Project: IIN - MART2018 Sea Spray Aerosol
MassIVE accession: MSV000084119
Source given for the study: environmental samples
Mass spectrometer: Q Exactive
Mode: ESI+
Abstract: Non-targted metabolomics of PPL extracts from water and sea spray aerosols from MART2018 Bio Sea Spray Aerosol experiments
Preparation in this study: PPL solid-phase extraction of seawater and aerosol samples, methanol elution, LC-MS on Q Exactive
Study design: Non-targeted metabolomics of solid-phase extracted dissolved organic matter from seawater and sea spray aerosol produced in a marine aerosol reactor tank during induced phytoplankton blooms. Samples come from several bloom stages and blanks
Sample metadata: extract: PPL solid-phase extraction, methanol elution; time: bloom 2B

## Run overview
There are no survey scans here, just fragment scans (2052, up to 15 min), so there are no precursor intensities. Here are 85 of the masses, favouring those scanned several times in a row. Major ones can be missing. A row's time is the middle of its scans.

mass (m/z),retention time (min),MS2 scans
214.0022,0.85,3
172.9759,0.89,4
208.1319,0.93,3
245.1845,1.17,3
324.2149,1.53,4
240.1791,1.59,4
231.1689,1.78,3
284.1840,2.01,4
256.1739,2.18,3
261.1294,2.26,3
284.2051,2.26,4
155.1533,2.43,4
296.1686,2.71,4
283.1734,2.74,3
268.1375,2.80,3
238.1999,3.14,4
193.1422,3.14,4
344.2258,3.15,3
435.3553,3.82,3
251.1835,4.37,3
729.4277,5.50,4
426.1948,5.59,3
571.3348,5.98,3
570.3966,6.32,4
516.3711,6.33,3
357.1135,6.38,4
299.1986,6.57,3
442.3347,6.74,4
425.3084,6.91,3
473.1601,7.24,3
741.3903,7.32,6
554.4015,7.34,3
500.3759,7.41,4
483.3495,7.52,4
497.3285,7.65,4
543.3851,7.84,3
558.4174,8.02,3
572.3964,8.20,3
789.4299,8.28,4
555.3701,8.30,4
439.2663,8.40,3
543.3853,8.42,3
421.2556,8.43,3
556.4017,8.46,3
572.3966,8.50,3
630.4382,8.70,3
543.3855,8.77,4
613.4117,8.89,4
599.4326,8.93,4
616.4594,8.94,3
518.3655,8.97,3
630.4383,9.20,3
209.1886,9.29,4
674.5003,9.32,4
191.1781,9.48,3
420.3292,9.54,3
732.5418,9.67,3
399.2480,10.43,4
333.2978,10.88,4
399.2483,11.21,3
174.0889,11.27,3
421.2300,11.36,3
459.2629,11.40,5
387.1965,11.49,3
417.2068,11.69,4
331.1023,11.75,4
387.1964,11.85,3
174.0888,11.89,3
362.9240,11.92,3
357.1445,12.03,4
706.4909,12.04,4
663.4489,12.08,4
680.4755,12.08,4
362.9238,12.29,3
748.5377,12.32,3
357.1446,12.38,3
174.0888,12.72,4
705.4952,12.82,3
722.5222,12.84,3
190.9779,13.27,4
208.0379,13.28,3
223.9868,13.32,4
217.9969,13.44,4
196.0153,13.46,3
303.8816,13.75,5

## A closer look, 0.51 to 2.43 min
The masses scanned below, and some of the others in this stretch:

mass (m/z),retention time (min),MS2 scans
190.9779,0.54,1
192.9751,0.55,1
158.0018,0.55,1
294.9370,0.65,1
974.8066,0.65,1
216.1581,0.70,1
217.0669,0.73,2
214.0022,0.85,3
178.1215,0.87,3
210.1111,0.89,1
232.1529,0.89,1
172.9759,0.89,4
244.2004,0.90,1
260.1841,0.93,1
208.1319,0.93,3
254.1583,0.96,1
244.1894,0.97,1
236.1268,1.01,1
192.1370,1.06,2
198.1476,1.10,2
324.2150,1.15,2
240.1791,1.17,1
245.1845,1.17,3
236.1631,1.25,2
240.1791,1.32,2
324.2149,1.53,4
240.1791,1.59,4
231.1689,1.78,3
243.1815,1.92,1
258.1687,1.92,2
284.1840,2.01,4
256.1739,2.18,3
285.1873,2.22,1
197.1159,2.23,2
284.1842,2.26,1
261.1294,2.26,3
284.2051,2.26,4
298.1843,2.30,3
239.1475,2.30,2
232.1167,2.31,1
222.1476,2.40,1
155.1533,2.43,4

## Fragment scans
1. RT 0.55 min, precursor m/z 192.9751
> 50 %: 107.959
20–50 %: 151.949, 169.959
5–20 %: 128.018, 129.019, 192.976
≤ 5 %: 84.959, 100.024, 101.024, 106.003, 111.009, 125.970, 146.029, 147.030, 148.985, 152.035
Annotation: Probably not a sample metabolite as such: calcium adduct ion, CaC3H4N3O3Na+. (p = 0.76)

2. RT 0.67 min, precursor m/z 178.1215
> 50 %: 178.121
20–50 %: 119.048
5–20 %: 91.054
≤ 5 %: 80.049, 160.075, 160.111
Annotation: The ion is C11H16NO+. (p = 0.99).
Ranked candidates for C11H16NO [M]+: trimethyl(phenacyl)azanium, C[N+](C)(C)CC(=O)c1ccccc1 (19%); [(E)-2-(4-hydroxyphenyl)ethenyl]-trimethylazanium, C[N+](C)(C)C=Cc1ccc(O)cc1 (6%); trimethyl-(4-methylbenzoyl)azanium, Cc1ccc(C(=O)[N+](C)(C)C)cc1 (6%); (2-formylphenyl)methyl-trimethylazanium, C[N+](C)(C)Cc1ccccc1C=O (4%); other (65%)

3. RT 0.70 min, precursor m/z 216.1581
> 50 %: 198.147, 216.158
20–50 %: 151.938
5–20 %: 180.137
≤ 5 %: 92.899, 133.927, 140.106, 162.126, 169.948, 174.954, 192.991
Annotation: Assigned product ions: 198.147 C11H20NO2+, 180.137 C11H18NO+. Ion C11H22NO3+, likely [M+H]+ of C11H21NO3; structure open. (p = 0.89).
Ranked candidates for C11H21NO3 [M+H]+: 11-amino-11-oxoundecanoic acid, NC(=O)CCCCCCCCCC(=O)O (in silico) (12%); other (88%)

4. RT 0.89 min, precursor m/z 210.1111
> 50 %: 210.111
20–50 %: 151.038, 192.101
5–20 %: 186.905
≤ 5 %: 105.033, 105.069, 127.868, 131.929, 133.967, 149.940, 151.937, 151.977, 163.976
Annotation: Assigned product ions: 192.101 C11H14NO2+, 151.038 C8H7O3+. The ion is C11H16NO3+. (p = 1.00)

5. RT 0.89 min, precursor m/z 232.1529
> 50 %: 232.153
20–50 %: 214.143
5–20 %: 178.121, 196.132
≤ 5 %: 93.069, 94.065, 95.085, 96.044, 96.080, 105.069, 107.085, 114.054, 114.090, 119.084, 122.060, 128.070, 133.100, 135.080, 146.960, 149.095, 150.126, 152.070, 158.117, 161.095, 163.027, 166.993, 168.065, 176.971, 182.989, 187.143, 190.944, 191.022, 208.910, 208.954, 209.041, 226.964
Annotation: Fragment formulas: 214.143 C11H20NO3+, 196.132 C11H18NO2+. The ion is C11H22NO4+. (p = 0.99)

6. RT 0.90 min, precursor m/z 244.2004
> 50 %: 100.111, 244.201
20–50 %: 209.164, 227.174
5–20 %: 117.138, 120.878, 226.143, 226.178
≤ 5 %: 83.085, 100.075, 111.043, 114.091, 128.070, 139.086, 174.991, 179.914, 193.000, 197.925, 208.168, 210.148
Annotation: Fragments: 209.164 C12H21N2O+, 100.111 C6H14N+. Ion C12H26N3O2+, likely [M+H]+ of C12H25N3O2; structure open. (p = 0.95).
Ranked candidates for C12H25N3O2 [M+H]+: N'-(6-aminohexyl)hexanediamide, NCCCCCCNC(=O)CCCCC(N)=O (36%); other (64%)

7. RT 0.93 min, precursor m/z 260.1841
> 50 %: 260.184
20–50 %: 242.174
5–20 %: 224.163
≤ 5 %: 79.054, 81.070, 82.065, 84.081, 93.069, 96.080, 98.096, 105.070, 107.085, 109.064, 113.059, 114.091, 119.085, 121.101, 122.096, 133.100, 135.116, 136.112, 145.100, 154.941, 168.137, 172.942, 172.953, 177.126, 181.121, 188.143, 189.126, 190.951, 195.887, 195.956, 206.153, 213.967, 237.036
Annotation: Peaks explained: 242.174 C13H24NO3+, 224.163 C13H22NO2+, 206.153 C13H20NO+, 114.091 C6H12NO+, 98.096 C6H12N+, 96.080 C6H10N+. The ion is C13H26NO4+. (p = 1.00)

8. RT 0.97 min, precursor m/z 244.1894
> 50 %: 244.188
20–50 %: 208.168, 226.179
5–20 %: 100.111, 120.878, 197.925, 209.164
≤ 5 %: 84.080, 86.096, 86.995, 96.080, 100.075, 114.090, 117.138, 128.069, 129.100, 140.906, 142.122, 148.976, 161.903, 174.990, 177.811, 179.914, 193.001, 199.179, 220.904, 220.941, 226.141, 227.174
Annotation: Assigned product ions: 226.179 C13H24NO2+, 208.168 C13H22NO+, 100.111 C6H14N+, 86.096 C5H12N+. The ion is C13H26NO3+. (p = 0.97)

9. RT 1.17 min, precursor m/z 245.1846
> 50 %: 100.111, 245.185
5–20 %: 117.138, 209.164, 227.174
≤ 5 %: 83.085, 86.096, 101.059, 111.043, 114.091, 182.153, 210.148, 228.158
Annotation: Peaks explained: 209.164 C12H21N2O+, 100.111 C6H14N+. Ion C12H25N2O3+, likely [M+H]+ of C12H24N2O3; structure open. (p = 0.99).
Ranked candidates for C12H24N2O3 [M+H]+: 6-(6-aminohexylamino)-6-oxohexanoic acid, NCCCCCCNC(=O)CCCCC(=O)O (in silico) (22%); other (78%)

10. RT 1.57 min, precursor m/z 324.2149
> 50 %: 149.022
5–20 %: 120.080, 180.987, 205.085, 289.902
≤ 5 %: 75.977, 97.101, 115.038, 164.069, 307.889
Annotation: Assigned product ions: 164.069 C9H10NO2+, 149.022 C8H5O3+, 97.101 C7H13+. The ion is C18H30NO4+. (p = 1.00) Likely class: Benzene and substituted derivatives.

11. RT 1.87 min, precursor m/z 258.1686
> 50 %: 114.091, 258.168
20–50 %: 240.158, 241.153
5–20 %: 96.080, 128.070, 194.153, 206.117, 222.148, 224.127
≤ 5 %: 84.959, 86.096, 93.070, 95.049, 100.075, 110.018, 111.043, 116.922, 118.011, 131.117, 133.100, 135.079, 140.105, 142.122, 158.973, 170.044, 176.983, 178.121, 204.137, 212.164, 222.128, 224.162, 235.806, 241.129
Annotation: Peaks explained: 240.158 C13H22NO3+, 224.127 C12H18NO3+, 222.148 C13H20NO2+, 114.091 C6H12NO+. The ion is C13H24NO4+. (p = 0.95)

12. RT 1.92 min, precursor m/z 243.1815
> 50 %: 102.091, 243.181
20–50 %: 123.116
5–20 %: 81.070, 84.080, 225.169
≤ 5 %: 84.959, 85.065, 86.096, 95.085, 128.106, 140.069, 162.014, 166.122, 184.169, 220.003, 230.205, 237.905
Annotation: Low-mass fragments fit 123.116 C9H15+, 102.091 C5H12NO+, 84.080 C5H10N+, 81.070 C6H9+.

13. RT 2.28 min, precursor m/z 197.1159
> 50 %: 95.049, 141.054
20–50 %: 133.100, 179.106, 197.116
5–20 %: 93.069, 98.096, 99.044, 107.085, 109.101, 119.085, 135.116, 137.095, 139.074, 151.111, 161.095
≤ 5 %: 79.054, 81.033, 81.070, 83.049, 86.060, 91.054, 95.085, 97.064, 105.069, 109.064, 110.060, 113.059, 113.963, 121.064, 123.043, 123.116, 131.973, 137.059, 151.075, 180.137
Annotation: Fragments: 141.054 C7H9O3+, 95.049 C6H7O+. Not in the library, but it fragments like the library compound (C=CCc1cc(OC)c(O)cc1C) offset by +18.0106 = +H2O. 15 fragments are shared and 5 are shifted. That gives C11H17O3+. Treat the relationship as a lead only.

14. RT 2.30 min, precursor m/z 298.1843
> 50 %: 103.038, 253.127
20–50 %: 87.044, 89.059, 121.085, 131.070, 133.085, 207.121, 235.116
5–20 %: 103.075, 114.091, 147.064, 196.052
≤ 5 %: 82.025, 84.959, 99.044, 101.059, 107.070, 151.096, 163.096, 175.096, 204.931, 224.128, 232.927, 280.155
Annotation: Fragment formulas: 253.127 C10H21O7+, 207.121 C9H19O5+, 133.085 C6H13O3+, 121.085 C5H13O3+, 103.038 C4H7O3+, 89.059 C4H9O2+. Ion C12H28NO7+, likely [M+NH4]+ of C12H24O7; structure open. (p = 0.97). Likely class: Carboxylic acids and derivatives.
Ranked candidates for C12H24O7 [M+NH4]+: CCOC(=O)COCCOCCOCCOCCO (48%); other (52%)

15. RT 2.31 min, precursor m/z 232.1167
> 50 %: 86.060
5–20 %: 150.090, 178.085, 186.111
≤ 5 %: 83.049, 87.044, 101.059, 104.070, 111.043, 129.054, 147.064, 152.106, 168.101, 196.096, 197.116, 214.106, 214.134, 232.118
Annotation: Fragments: 214.106 C10H16NO4+, 186.111 C9H16NO3+, 178.085 C10H12NO2+, 150.090 C9H12NO+, 111.043 C6H7O2+, 86.060 C4H8NO+. Ion C10H18NO5+, likely [M+H]+ of C10H17NO5; structure open. (p = 0.99).
Ranked candidates for C10H17NO5 [M+H]+: 6-(3-carboxypropylamino)-6-oxohexanoic acid, O=C(O)CCCCC(=O)NCCCC(=O)O (in silico) (15%); other (85%)

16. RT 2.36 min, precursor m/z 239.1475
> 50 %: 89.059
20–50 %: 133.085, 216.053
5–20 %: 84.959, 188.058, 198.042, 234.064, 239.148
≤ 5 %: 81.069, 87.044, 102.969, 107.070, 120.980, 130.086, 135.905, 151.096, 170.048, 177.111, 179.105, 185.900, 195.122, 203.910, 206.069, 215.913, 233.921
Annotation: Fragment formulas: 133.085 C6H13O3+, 89.059 C4H9O2+. The ion is C10H23O6+. May be an in-source fragment. (p = 1.00)

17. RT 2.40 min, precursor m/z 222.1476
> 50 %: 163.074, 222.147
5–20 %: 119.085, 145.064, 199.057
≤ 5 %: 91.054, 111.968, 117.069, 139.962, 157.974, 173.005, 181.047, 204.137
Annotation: The ion is C13H20NO2+. (p = 1.00)

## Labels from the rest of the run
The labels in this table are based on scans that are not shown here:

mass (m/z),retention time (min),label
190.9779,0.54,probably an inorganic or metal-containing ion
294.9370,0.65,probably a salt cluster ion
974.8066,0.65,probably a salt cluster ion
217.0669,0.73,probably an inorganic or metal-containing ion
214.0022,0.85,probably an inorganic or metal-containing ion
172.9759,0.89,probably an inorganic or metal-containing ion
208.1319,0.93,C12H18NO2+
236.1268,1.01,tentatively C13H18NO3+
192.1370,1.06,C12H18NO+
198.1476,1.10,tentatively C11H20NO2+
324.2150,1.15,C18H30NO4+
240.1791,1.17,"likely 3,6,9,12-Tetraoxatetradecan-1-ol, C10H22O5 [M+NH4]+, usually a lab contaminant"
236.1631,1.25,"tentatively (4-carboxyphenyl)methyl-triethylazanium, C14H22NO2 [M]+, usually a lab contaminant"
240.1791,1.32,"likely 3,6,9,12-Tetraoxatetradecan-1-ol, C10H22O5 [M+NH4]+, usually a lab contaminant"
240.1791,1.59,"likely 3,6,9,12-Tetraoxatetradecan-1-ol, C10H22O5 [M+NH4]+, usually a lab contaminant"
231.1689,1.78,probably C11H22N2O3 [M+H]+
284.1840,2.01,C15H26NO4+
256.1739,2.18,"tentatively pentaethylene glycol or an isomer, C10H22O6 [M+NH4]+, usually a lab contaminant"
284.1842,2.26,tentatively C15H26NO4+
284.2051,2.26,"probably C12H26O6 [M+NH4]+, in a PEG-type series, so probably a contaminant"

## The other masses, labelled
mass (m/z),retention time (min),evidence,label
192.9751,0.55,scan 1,probably a calcium adduct ion
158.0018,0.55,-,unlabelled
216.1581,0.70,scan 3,probably C11H21NO3 [M+H]+
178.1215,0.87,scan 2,C11H16NO+
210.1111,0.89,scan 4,C11H16NO3+
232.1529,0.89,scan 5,C11H22NO4+
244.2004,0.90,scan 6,probably C12H25N3O2 [M+H]+
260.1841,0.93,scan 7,C13H26NO4+
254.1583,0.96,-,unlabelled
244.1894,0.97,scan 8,C13H26NO3+
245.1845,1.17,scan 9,probably C12H24N2O3 [M+H]+
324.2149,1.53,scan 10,C18H30NO4+
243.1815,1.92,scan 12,unlabelled
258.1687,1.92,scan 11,C13H24NO4+
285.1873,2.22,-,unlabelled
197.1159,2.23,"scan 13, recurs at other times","C11H17O3+ (perhaps background, or a peak's tail)"
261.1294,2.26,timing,"probably [M+Na]+ of the molecule that gives 256.1739 (tentatively pentaethylene glycol or an isomer), usually a lab contaminant"
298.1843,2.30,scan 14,"probably C12H24O7 [M+NH4]+, in a PEG-type series, so probably a contaminant"
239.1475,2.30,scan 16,"C10H23O6+, in a PEG-type series, so probably a contaminant"
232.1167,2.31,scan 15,probably C10H17NO5 [M+H]+
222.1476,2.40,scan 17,C13H20NO2+
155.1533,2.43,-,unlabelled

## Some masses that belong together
- At 2.18 min, 2 masses probably come from one molecule, tentatively pentaethylene glycol or an isomer (C10H22O6), usually a lab contaminant: 256.1739 [M+NH4]+ and 261.1294 [M+Na]+.